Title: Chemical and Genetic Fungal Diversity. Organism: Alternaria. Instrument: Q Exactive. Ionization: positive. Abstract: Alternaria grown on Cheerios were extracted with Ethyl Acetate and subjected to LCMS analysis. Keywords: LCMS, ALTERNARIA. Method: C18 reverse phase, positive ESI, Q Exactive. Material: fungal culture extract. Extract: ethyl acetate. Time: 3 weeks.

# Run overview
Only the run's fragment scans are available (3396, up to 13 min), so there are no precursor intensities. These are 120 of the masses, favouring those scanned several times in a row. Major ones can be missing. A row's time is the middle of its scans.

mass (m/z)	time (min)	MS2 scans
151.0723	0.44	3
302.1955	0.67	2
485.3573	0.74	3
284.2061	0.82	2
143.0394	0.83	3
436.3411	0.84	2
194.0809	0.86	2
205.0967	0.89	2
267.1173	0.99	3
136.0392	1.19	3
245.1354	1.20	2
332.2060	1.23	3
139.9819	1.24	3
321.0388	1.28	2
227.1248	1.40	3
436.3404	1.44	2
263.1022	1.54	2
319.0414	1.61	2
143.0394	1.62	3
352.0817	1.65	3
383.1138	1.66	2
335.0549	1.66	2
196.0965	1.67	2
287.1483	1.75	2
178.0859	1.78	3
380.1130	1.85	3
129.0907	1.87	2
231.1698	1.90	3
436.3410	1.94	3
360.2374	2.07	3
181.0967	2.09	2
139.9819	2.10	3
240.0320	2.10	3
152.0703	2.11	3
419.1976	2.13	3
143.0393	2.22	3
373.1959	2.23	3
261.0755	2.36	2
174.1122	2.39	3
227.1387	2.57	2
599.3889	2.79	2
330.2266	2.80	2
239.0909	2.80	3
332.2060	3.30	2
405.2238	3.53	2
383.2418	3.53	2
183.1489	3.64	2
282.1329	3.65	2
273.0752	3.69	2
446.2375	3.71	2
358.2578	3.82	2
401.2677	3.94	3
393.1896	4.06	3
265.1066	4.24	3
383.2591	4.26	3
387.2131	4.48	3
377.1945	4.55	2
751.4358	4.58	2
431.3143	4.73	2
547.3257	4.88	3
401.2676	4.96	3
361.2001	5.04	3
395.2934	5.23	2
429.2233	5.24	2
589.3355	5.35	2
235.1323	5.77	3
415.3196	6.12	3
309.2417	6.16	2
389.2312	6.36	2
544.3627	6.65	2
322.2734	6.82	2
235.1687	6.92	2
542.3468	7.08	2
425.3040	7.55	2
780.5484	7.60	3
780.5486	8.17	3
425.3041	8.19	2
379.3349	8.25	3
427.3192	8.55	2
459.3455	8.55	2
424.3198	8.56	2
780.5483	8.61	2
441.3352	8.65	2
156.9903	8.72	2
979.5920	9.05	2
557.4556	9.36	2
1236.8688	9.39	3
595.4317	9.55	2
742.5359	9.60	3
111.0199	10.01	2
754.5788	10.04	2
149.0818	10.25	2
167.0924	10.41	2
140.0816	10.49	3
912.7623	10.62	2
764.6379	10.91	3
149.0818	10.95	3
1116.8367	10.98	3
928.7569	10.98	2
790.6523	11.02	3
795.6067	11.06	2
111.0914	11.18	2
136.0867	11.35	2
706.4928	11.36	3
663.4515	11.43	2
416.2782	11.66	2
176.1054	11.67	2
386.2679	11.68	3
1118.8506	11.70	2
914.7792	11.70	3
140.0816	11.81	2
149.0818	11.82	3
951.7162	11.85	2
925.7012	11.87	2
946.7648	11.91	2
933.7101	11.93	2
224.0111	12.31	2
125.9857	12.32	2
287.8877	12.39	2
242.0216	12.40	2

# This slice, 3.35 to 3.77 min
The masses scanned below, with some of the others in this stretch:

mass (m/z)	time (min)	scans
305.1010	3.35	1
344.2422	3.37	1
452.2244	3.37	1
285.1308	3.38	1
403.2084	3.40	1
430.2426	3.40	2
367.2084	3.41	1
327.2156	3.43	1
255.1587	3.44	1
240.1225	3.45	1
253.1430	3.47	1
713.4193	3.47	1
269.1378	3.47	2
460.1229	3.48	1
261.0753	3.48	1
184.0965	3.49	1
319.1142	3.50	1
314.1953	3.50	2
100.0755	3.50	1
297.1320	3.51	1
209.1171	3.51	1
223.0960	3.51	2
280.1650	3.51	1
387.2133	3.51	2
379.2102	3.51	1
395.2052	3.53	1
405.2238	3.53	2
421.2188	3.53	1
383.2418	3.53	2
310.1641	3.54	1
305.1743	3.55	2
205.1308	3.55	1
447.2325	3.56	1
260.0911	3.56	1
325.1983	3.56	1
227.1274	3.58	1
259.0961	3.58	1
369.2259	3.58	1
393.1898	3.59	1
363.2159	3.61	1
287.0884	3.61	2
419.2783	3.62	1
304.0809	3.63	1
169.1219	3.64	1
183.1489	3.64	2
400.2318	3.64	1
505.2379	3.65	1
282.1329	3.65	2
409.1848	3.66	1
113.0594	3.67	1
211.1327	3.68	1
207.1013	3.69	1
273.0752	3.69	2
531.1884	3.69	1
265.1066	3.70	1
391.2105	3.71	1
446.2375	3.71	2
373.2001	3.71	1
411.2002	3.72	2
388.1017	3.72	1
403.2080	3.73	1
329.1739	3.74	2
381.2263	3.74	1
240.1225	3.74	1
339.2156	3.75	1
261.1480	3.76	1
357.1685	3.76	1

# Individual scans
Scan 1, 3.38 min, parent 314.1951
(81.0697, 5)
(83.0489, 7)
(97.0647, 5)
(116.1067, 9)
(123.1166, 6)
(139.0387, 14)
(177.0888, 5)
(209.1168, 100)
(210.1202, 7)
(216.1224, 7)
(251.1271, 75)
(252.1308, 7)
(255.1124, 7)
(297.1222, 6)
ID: Ion C16H28NO5+, likely [M+NH4]+ of C16H24O5; structure open. (p = 0.82).
Peak assignments: 251.1271 C14H19O4+ | 216.1224 C10H18NO4+ | 209.1168 C12H17O3+ | 139.0387 C7H7O3+ | 123.1166 C9H15+ | 97.0647 C6H9O+ | 83.0489 C5H7O+ | 81.0697 C6H9+

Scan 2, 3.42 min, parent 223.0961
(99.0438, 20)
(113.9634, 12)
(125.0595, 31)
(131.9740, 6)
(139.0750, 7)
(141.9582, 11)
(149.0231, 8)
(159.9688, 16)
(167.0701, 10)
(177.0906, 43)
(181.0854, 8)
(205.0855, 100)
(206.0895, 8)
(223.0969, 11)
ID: Ion C12H15O4+, likely [M+H]+ of C12H14O4; structure open. (p = 0.91).
Chance of each structure for C12H14O4 [M+H]+: dimecrotic acid, COc1ccc(C(C)=CC(=O)O)c(OC)c1 (47%) | none of these (53%)
Peak assignments: 223.0969 precursor | 205.0855 C12H13O3+ | 181.0854 C10H13O3+ | 177.0906 C11H13O2+ | 167.0701 C9H11O3+ | 149.0231 C8H5O3+ | 139.0750 C8H11O2+ | 125.0595 C7H9O2+ | 99.0438 C5H7O2+

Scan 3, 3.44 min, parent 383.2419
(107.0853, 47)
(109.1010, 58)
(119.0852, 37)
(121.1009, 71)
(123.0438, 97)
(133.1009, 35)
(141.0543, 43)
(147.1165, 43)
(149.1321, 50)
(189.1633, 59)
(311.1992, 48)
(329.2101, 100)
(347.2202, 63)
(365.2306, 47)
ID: The ion is C21H35O6+. (p = 1.00). Likely class: Prenol lipids.
Peak assignments: 365.2306 C21H33O5+ | 347.2202 C21H31O4+ | 329.2101 C21H29O3+ | 311.1992 C21H27O2+ | 189.1633 C14H21+ | 149.1321 C11H17+ | 147.1165 C11H15+ | 141.0543 C7H9O3+ | 123.0438 C7H7O2+ | 119.0852 C9H11+ | 109.1010 C8H13+ | 107.0853 C8H11+

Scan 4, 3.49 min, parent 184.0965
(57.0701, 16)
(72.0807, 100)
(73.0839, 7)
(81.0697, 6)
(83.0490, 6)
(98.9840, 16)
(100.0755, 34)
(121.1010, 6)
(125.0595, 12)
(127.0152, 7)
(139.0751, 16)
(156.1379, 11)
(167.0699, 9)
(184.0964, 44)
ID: Ion C9H14NO3+, likely [M+H]+ of C9H13NO3; structure open. (p = 0.84).
Chance of each structure for C9H13NO3 [M+H]+: 3-Aipta, CC(=O)C1=C(O)C(C(C)C)NC1=O (25%) | 5-ethyl-3-(1-hydroxyethylidene)piperidine-2,4-dione, CCC1CNC(=O)C(=C(C)O)C1=O (9%) | none of these (66%)
Peak assignments: 184.0964 precursor | 167.0699 C9H11O3+ | 139.0751 C8H11O2+ | 125.0595 C7H9O2+ | 100.0755 C5H10NO+ | 83.0490 C5H7O+ | 81.0697 C6H9+ | 72.0807 C4H10N+ | 57.0701 C4H9+

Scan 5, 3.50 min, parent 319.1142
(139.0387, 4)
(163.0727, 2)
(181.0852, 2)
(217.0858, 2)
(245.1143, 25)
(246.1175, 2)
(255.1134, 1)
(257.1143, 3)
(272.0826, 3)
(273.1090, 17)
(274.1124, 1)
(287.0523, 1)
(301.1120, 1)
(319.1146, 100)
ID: Ion C15H20NaO6+, likely [M+Na]+ of C15H20O6; structure open. (p = 0.94).
Peak assignments: 319.1146 precursor | 273.1090 C14H18NaO4+ | 257.1143 C14H18NaO3+ | 245.1143 C13H18NaO3+ | 217.0858 C13H13O3+ | 181.0852 C10H13O3+ | 163.0727 C8H12NaO2+ | 139.0387 C7H7O3+

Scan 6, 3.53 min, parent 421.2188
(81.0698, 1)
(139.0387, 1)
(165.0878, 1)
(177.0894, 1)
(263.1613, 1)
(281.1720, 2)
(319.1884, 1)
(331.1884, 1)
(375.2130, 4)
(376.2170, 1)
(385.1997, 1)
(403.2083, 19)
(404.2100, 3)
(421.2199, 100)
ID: Ion C21H34NaO7+, likely [M+Na]+ of C21H34O7; structure open. (p = 0.95).
Peak assignments: 421.2199 precursor | 403.2083 C21H32NaO6+ | 375.2130 C20H32NaO5+ | 331.1884 C18H28NaO4+ | 281.1720 C14H26NaO4+ | 263.1613 C14H24NaO3+ | 165.0878 C8H14NaO2+

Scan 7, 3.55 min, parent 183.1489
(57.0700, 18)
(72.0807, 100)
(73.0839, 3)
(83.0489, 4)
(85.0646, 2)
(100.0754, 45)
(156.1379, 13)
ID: The ion is C10H19N2O+. (p = 1.00).
Peak assignments: 156.1379 C9H18NO+ | 100.0754 C5H10NO+ | 83.0489 C5H7O+ | 72.0807 C4H10N+ | 57.0700 C4H9+

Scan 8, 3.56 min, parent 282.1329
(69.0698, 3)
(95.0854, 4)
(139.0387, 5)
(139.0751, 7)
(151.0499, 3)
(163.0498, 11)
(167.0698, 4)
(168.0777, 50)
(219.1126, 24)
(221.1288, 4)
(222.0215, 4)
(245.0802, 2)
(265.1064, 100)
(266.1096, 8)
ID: Ion C14H20NO5+, likely [M+NH4]+ of C14H16O5; structure open. (p = 0.94).
Chance of each structure for C14H16O5 [M+NH4]+: COc1cc(C(C)C2OC(=O)C=C2C)oc(=O)c1C (48%) | Infectopyrone, COc1cc(C(C)=CC(C)=CC(=O)O)oc(=O)c1C (3%) | none of these (49%)
Peak assignments: 265.1064 C14H17O5+ | 168.0777 C9H12O3+• | 139.0751 C8H11O2+ | 139.0387 C7H7O3+

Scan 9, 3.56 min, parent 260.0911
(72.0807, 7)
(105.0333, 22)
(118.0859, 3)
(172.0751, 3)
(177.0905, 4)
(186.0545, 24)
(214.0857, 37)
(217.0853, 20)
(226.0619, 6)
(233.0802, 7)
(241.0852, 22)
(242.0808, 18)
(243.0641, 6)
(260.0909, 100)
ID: Ion C14H14NO4+, likely [M+H]+ of C14H13NO4; structure open. (p = 0.80).
Peak assignments: 260.0909 precursor | 243.0641 C14H11O4+ | 242.0808 C14H12NO3+ | 233.0802 C13H13O4+ | 226.0619 C14H10O3+• | 217.0853 C13H13O3+ | 214.0857 C13H12NO2+ | 186.0545 C11H8NO2+ | 177.0905 C11H13O2+ | 172.0751 C11H10NO+ | 105.0333 C7H5O+

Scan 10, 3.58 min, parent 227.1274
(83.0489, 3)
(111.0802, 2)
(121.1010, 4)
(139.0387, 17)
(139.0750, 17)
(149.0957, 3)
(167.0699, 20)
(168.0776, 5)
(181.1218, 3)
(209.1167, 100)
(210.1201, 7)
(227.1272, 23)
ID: The ion is C12H19O4+. (p = 1.00). Likely class: Pyrans.
Peak assignments: 227.1272 precursor | 209.1167 C12H17O3+ | 167.0699 C9H11O3+ | 139.0750 C8H11O2+ | 139.0387 C7H7O3+

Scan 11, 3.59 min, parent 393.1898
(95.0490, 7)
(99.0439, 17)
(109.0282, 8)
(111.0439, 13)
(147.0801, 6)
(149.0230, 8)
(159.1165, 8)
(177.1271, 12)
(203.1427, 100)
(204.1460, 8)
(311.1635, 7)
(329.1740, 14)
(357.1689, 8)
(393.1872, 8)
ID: Ion C21H29O7+, likely [M+H]+ of C21H28O7; structure open. (p = 0.84).
Chance of each structure for C21H28O7 [M+H]+: Cochlearol P, CC12CCC(O)C(C)(C)C1CCC(CC(=O)c1cc(O)ccc1O)(C(=O)O)O2 (8%) | CC12CCC3(O)C(C)(C)C4OC4C(=O)C3(C)C1CC1=C(OC(CO)CC1=O)O2 (4%) | none of these (88%)
Peak assignments: 393.1872 precursor | 357.1689 C21H25O5+ | 329.1740 C20H25O4+ | 311.1635 C20H23O3+ | 203.1427 C14H19O+ | 177.1271 C12H17O+ | 159.1165 C12H15+ | 149.0230 C8H5O3+ | 147.0801 C10H11O+ | 111.0439 C6H7O2+ | 109.0282 C6H5O2+ | 99.0439 C5H7O2+ | 95.0490 C6H7O+

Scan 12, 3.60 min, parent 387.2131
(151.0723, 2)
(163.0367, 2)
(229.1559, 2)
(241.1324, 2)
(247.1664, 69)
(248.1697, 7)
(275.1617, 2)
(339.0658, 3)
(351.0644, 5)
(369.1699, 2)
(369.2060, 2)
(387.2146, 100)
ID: Ion C21H32NaO5+, likely [M+Na]+ of C21H32O5; structure open. (p = 0.95).
Chance of each structure for C21H32O5 [M+Na]+: Talarolutin B, CC1CC(=O)C2=C(O1)OC1(C)CCC3C(C)(C)C(O)CC(O)C3(C)C1C2 (21%) | Tricycloalternarene 6a, CC(CCC(O)C(C)(C)O)C1=CCC2(C)OC3=C(CC12)C(=O)CCC3O (11%) | Tricycloalternarene E, CC(CO)CCCC(C)C1=CCC2(C)OC3=C(CC12O)C(=O)C(O)CC3 (11%) | Tricycloalternarene 6b, CC(CCC(O)C(C)(C)O)C1=CCC2(C)OC3=C(CC12)C(=O)C(O)CC3 (8%) | none of these (49%)
Peak assignments: 387.2146 precursor | 247.1664 C14H24NaO2+

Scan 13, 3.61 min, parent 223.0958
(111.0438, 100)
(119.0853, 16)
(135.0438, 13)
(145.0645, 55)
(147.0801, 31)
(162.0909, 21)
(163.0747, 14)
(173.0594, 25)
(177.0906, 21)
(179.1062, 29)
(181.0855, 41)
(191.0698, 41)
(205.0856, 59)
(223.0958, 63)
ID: The ion is C12H15O4+. (p = 1.00).
Peak assignments: 223.0958 precursor | 205.0856 C12H13O3+ | 191.0698 C11H11O3+ | 181.0855 C10H13O3+ | 179.1062 C11H15O2+ | 177.0906 C11H13O2+ | 173.0594 C11H9O2+ | 163.0747 C10H11O2+ | 147.0801 C10H11O+ | 145.0645 C10H9O+ | 135.0438 C8H7O2+ | 119.0853 C9H11+ | 111.0438 C6H7O2+

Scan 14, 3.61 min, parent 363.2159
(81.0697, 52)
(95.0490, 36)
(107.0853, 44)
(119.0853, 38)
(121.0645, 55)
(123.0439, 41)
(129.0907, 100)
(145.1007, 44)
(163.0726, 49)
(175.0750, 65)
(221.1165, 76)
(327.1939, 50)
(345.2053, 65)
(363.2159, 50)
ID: The ion is C21H31O5+. (p = 1.00).
Peak assignments: 363.2159 precursor | 345.2053 C21H29O4+ | 327.1939 C21H27O3+ | 221.1165 C13H17O3+ | 175.0750 C11H11O2+ | 145.1007 C11H13+ | 129.0907 C7H13O2+ | 123.0439 C7H7O2+ | 121.0645 C8H9O+ | 119.0853 C9H11+ | 107.0853 C8H11+ | 95.0490 C6H7O+ | 81.0697 C6H9+

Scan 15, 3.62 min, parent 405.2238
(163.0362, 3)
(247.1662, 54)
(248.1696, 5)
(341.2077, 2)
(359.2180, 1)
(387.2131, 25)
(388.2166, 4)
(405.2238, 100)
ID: Ion C21H34NaO6+, likely [M+Na]+ of C21H34O6; structure open. (p = 0.93). Likely class: Prenol lipids.
Peak assignments: 405.2238 precursor | 387.2131 C21H32NaO5+ | 341.2077 C20H30NaO3+ | 247.1662 C14H24NaO2+ | 163.0362 C7H8NaO3+

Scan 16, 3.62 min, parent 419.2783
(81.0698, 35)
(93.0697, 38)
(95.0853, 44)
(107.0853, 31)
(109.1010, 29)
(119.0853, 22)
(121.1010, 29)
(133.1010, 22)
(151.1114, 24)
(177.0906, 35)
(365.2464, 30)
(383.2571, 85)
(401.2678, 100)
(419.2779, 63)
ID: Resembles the [M+H]+ spectrum of a known compound (CC(CCC(=O)O)C1CCC2C3CC(=O)C4CC(O)CCC4(C)C3CCC12C, m/z 391.2843); the precursor differs by +CO. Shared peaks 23, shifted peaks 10. That gives C25H38O5 ([M+H]+). The scaffold is a hypothesis.
Peak assignments: 419.2779 precursor | 401.2678 C25H37O4+ | 383.2571 C25H35O3+ | 365.2464 C25H33O2+ | 119.0853 C9H11+ | 109.1010 C8H13+ | 107.0853 C8H11+ | 95.0853 C7H11+ | 93.0697 C7H9+ | 81.0698 C6H9+

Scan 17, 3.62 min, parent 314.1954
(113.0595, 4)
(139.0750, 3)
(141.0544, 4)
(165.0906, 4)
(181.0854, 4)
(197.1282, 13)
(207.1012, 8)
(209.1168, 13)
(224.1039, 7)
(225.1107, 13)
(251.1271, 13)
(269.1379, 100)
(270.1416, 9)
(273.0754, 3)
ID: The ion is C16H28NO5+. (p = 0.96).
Peak assignments: 269.1379 C14H21O5+ | 251.1271 C14H19O4+ | 225.1107 C12H17O4+ | 209.1168 C12H17O3+ | 141.0544 C7H9O3+ | 113.0595 C6H9O2+

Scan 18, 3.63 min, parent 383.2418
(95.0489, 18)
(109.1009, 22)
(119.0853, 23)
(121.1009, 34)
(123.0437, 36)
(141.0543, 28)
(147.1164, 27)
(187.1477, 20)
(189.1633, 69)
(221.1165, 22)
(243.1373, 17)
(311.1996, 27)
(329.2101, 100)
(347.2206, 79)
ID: Comes out with scan 15, and the two masses fit one molecule, C21H34O6, as [M+Na]+ there and [M+H]+ here. That would make the ion C21H35O6+.
Peak assignments: 347.2206 C21H31O4+ | 329.2101 C21H29O3+ | 311.1996 C21H27O2+ | 221.1165 C13H17O3+ | 189.1633 C14H21+ | 187.1477 C14H19+ | 147.1164 C11H15+ | 141.0543 C7H9O3+ | 123.0437 C7H7O2+ | 119.0853 C9H11+ | 109.1009 C8H13+ | 95.0489 C6H7O+

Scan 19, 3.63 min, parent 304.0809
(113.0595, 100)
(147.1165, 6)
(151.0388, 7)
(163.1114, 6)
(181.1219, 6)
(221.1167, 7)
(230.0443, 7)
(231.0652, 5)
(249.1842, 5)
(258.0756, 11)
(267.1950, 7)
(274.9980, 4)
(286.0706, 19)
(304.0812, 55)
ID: Ion C15H14NO6+, likely [M+H]+ of C15H13NO6; structure open. (p = 0.83).
Peak assignments: 304.0812 precursor | 286.0706 C15H12NO5+ | 258.0756 C14H12NO4+ | 231.0652 C13H11O4+ | 230.0443 C12H8NO4+ | 151.0388 C8H7O3+ | 113.0595 C6H9O2+

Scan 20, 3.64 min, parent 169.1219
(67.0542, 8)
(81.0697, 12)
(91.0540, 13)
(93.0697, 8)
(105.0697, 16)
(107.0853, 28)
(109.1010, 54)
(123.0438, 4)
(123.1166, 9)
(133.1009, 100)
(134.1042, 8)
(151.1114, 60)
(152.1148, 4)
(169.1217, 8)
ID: The ion is C10H17O2+. (p = 1.00). Likely class: Lactones.
Peak assignments: 169.1217 precursor | 151.1114 C10H15O+ | 123.1166 C9H15+ | 109.1010 C8H13+ | 107.0853 C8H11+ | 105.0697 C8H9+ | 93.0697 C7H9+ | 91.0540 C7H7+ | 81.0697 C6H9+ | 67.0542 C5H7+

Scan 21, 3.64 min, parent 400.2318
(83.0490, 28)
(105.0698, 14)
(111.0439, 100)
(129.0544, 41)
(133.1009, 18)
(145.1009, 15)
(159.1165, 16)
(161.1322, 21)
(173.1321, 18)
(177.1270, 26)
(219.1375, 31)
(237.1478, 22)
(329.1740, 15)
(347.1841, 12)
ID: Ion C20H34NO7+, likely [M+NH4]+ of C20H30O7; structure open. (p = 0.99).
Peak assignments: 347.1841 C20H27O5+ | 329.1740 C20H25O4+ | 237.1478 C14H21O3+ | 219.1375 C14H19O2+ | 177.1270 C12H17O+ | 173.1321 C13H17+ | 161.1322 C12H17+ | 159.1165 C12H15+ | 145.1009 C11H13+ | 129.0544 C6H9O3+ | 111.0439 C6H7O2+ | 105.0698 C8H9+ | 83.0490 C5H7O+

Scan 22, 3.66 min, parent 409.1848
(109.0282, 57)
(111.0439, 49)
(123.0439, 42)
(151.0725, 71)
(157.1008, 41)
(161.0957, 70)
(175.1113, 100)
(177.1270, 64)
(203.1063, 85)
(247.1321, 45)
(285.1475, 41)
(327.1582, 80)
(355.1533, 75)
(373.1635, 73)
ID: Ion C21H29O8+, likely [M+H]+ of C21H28O8; structure open. (p = 0.95).
Peak assignments: 373.1635 C21H25O6+ | 355.1533 C21H23O5+ | 327.1582 C20H23O4+ | 285.1475 C18H21O3+ | 247.1321 C15H19O3+ | 203.1063 C13H15O2+ | 177.1270 C12H17O+ | 175.1113 C12H15O+ | 161.0957 C11H13O+ | 157.1008 C12H13+ | 123.0439 C7H7O2+ | 111.0439 C6H7O2+ | 109.0282 C6H5O2+

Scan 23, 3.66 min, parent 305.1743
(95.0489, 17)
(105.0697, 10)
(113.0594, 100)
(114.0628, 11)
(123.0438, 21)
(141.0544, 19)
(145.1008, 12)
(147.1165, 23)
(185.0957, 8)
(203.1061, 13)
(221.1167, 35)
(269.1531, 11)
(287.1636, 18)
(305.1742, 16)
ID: The ion is C18H25O4+. (p = 1.00).
Peak assignments: 305.1742 precursor | 287.1636 C18H23O3+ | 269.1531 C18H21O2+ | 221.1167 C13H17O3+ | 203.1061 C13H15O2+ | 185.0957 C13H13O+ | 147.1165 C11H15+ | 145.1008 C11H13+ | 141.0544 C7H9O3+ | 123.0438 C7H7O2+ | 113.0594 C6H9O2+ | 105.0697 C8H9+ | 95.0489 C6H7O+

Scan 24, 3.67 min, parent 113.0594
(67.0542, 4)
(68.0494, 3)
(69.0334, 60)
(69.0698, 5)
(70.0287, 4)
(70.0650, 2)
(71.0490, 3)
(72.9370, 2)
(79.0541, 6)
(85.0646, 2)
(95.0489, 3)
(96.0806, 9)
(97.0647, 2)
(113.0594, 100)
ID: The ion is C6H9O2+. (p = 1.00).
Chance of each structure for C6H10O3 [M+H-H2O]+: (Hydroxyethyl)methacrylate, C=C(C)C(=O)OCCO (39%) | none of these (61%)
Peak assignments: 113.0594 precursor | 95.0489 C6H7O+ | 71.0490 C4H7O+ | 69.0698 C5H9+ | 69.0334 C4H5O+ | 67.0542 C5H7+

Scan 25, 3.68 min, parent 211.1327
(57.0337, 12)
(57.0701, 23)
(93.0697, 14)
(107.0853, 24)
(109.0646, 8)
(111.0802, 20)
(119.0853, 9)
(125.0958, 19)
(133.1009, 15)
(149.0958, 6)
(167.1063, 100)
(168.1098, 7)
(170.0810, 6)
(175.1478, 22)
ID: The ion is C12H19O3+. (p = 1.00).
Peak assignments: 167.1063 C10H15O2+ | 149.0958 C10H13O+ | 125.0958 C8H13O+ | 119.0853 C9H11+ | 111.0802 C7H11O+ | 109.0646 C7H9O+ | 107.0853 C8H11+ | 93.0697 C7H9+ | 57.0701 C4H9+ | 57.0337 C3H5O+

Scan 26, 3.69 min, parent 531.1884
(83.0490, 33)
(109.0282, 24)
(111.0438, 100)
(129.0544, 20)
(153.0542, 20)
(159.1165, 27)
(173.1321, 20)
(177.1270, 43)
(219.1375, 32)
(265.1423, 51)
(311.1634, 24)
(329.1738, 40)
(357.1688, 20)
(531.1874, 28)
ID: By mass alone: 173.1321 C13H17+, 159.1165 C12H15+, 153.0542 C8H9O3+, 129.0544 C6H9O3+, 111.0438 C6H7O2+, 109.0282 C6H5O2+, 83.0490 C5H7O+. Formula candidates: C24H37O9P2+, score 0.18.

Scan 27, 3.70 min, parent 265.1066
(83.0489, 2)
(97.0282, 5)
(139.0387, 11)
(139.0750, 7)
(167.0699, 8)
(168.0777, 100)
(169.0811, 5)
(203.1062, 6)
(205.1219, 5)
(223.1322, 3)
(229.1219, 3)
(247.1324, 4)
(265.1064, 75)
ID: Elutes with scan 8, and together they fit one molecule, C14H16O5, as [M+NH4]+ there and [M+H]+ here. That would make the ion C14H17O5+.
Peak assignments: 265.1064 precursor | 203.1062 C13H15O2+ | 168.0777 C9H12O3+• | 167.0699 C9H11O3+ | 139.0750 C8H11O2+ | 139.0387 C7H7O3+ | 97.0282 C5H5O2+

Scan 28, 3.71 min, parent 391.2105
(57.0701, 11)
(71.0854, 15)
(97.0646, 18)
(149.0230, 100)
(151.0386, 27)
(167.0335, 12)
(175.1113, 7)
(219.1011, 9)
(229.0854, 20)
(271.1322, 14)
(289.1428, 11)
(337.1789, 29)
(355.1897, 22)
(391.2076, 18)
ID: The ion is C22H31O6+. (p = 0.96).
Peak assignments: 391.2076 precursor | 355.1897 C22H27O4+ | 337.1789 C22H25O3+ | 289.1428 C17H21O4+ | 271.1322 C17H19O3+ | 229.0854 C14H13O3+ | 219.1011 C13H15O3+ | 175.1113 C12H15O+ | 167.0335 C8H7O4+ | 151.0386 C8H7O3+ | 149.0230 C8H5O3+ | 97.0646 C6H9O+ | 71.0854 C5H11+ | 57.0701 C4H9+

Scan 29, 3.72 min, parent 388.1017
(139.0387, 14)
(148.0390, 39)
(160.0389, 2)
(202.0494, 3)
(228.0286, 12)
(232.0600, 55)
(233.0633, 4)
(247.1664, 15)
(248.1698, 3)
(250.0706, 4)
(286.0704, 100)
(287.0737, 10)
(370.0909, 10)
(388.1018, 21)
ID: Ion formula probably C19H18NO8+. (p = 0.58).
Peak assignments: 388.1018 precursor | 370.0909 C19H16NO7+ | 286.0704 C15H12NO5+ | 232.0600 C12H10NO4+ | 148.0390 C8H6NO2+ | 139.0387 C7H7O3+

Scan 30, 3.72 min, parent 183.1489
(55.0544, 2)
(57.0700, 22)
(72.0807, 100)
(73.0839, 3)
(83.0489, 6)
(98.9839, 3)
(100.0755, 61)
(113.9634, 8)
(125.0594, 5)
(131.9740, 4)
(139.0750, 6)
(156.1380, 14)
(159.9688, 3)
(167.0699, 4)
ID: The ion is C10H19N2O+. (p = 1.00).
Peak assignments: 156.1380 C9H18NO+ | 100.0755 C5H10NO+ | 83.0489 C5H7O+ | 72.0807 C4H10N+ | 57.0700 C4H9+

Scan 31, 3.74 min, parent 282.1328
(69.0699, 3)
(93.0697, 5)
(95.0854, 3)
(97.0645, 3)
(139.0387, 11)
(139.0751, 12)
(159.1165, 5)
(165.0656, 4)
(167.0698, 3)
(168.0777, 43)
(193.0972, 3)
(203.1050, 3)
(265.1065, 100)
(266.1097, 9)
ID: Ion C14H20NO5+, likely [M+NH4]+ of C14H16O5; structure open. (p = 0.95).
Chance of each structure for C14H16O5 [M+NH4]+: COc1cc(C(C)C2OC(=O)C=C2C)oc(=O)c1C (48%) | Infectopyrone, COc1cc(C(C)=CC(C)=CC(=O)O)oc(=O)c1C (3%) | none of these (49%)
Peak assignments: 265.1065 C14H17O5+ | 168.0777 C9H12O3+• | 159.1165 C12H15+ | 139.0751 C8H11O2+ | 139.0387 C7H7O3+ | 93.0697 C7H9+

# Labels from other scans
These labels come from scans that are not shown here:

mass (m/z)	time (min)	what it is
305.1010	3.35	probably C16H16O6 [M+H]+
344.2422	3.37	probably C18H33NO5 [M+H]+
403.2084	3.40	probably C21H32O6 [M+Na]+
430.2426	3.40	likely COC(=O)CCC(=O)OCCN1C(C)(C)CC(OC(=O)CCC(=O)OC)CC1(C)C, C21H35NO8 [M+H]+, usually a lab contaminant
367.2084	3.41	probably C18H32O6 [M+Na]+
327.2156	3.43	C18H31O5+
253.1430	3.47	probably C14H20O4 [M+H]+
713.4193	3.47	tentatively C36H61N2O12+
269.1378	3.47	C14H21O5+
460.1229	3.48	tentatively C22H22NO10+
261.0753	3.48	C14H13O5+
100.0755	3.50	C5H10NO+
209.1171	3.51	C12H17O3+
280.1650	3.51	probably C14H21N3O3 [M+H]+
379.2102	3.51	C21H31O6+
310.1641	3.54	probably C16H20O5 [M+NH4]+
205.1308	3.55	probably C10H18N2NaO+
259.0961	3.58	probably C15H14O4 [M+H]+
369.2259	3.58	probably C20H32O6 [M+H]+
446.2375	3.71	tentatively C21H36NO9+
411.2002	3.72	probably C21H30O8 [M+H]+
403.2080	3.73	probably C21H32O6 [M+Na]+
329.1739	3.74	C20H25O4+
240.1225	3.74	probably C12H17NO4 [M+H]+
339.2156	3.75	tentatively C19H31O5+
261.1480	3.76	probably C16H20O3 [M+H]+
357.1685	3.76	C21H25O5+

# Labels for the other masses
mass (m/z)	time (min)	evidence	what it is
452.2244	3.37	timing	probably [M+Na]+ of the molecule that gives 430.2426 (C21H35NO8), usually a lab contaminant
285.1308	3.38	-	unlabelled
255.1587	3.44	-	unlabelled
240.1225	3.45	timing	probably [M+NH4]+ of the molecule that gives 223.0960 (C12H14O4)
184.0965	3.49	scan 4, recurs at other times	probably C9H13NO3 [M+H]+ (perhaps background, or a peak's tail)
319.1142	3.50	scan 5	probably C15H20O6 [M+Na]+
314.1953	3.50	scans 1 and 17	probably C16H24O5 [M+NH4]+
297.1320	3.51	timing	probably [M+H]+ of the molecule that gives 319.1142 (C15H20O6)
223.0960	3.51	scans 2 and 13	probably C12H14O4 [M+H]+
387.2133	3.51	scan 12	probably C21H32O5 [M+Na]+
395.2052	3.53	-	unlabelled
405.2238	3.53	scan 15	probably C21H34O6 [M+Na]+
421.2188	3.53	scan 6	probably C21H34O7 [M+Na]+
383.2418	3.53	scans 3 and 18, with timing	probably [M+H]+ of the molecule that gives 405.2238 (C21H34O6)
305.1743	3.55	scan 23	C18H25O4+
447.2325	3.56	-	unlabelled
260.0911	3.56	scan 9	probably C14H13NO4 [M+H]+
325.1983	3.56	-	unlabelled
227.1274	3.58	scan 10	C12H19O4+
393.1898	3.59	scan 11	probably C21H28O7 [M+H]+
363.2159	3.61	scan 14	C21H31O5+
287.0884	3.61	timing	probably [M+Na]+ of the molecule that gives 282.1329 (C14H16O5)
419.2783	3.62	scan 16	probably C25H38O5 [M+H]+
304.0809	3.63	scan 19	probably C15H13NO6 [M+H]+
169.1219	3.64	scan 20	C10H17O2+
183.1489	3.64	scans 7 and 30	C10H19N2O+
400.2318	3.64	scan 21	probably C20H30O7 [M+NH4]+
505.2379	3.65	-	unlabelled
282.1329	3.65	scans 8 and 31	probably C14H16O5 [M+NH4]+
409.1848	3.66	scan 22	probably C21H28O8 [M+H]+
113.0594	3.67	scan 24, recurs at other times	C6H9O2+ (perhaps background, or a peak's tail)
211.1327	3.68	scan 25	C12H19O3+
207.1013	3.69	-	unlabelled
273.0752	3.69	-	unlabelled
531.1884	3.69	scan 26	unlabelled
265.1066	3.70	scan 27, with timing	probably [M+H]+ of the molecule that gives 282.1329 (C14H16O5)
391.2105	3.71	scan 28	C22H31O6+
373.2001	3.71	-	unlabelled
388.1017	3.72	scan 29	tentatively C19H18NO8+
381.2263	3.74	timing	probably [M+H]+ of the molecule that gives 403.2080 (C21H32O6)

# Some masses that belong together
- At 3.40 min, 2 masses probably come from one molecule, likely COC(=O)CCC(=O)OCCN1C(C)(C)CC(OC(=O)CCC(=O)OC)CC1(C)C (C21H35NO8), usually a lab contaminant: 430.2426 [M+H]+ and 452.2244 [M+Na]+.
- At 3.50 min, 2 masses probably come from one molecule, C15H20O6: 319.1142 [M+Na]+ and 297.1320 [M+H]+.
- At 3.51 min, 2 masses probably come from one molecule, C12H14O4: 223.0960 [M+H]+ and 240.1225 [M+NH4]+.
- At 3.53 min, 2 masses probably come from one molecule, C21H34O6: 405.2238 [M+Na]+ and 383.2418 [M+H]+.
- At 3.65 min, 3 masses probably come from one molecule, C14H16O5: 282.1329 [M+NH4]+, 265.1066 [M+H]+ and 287.0884 [M+Na]+.
- At 3.73 min, 2 masses probably come from one molecule, C21H32O6: 403.2080 [M+Na]+ and 381.2263 [M+H]+.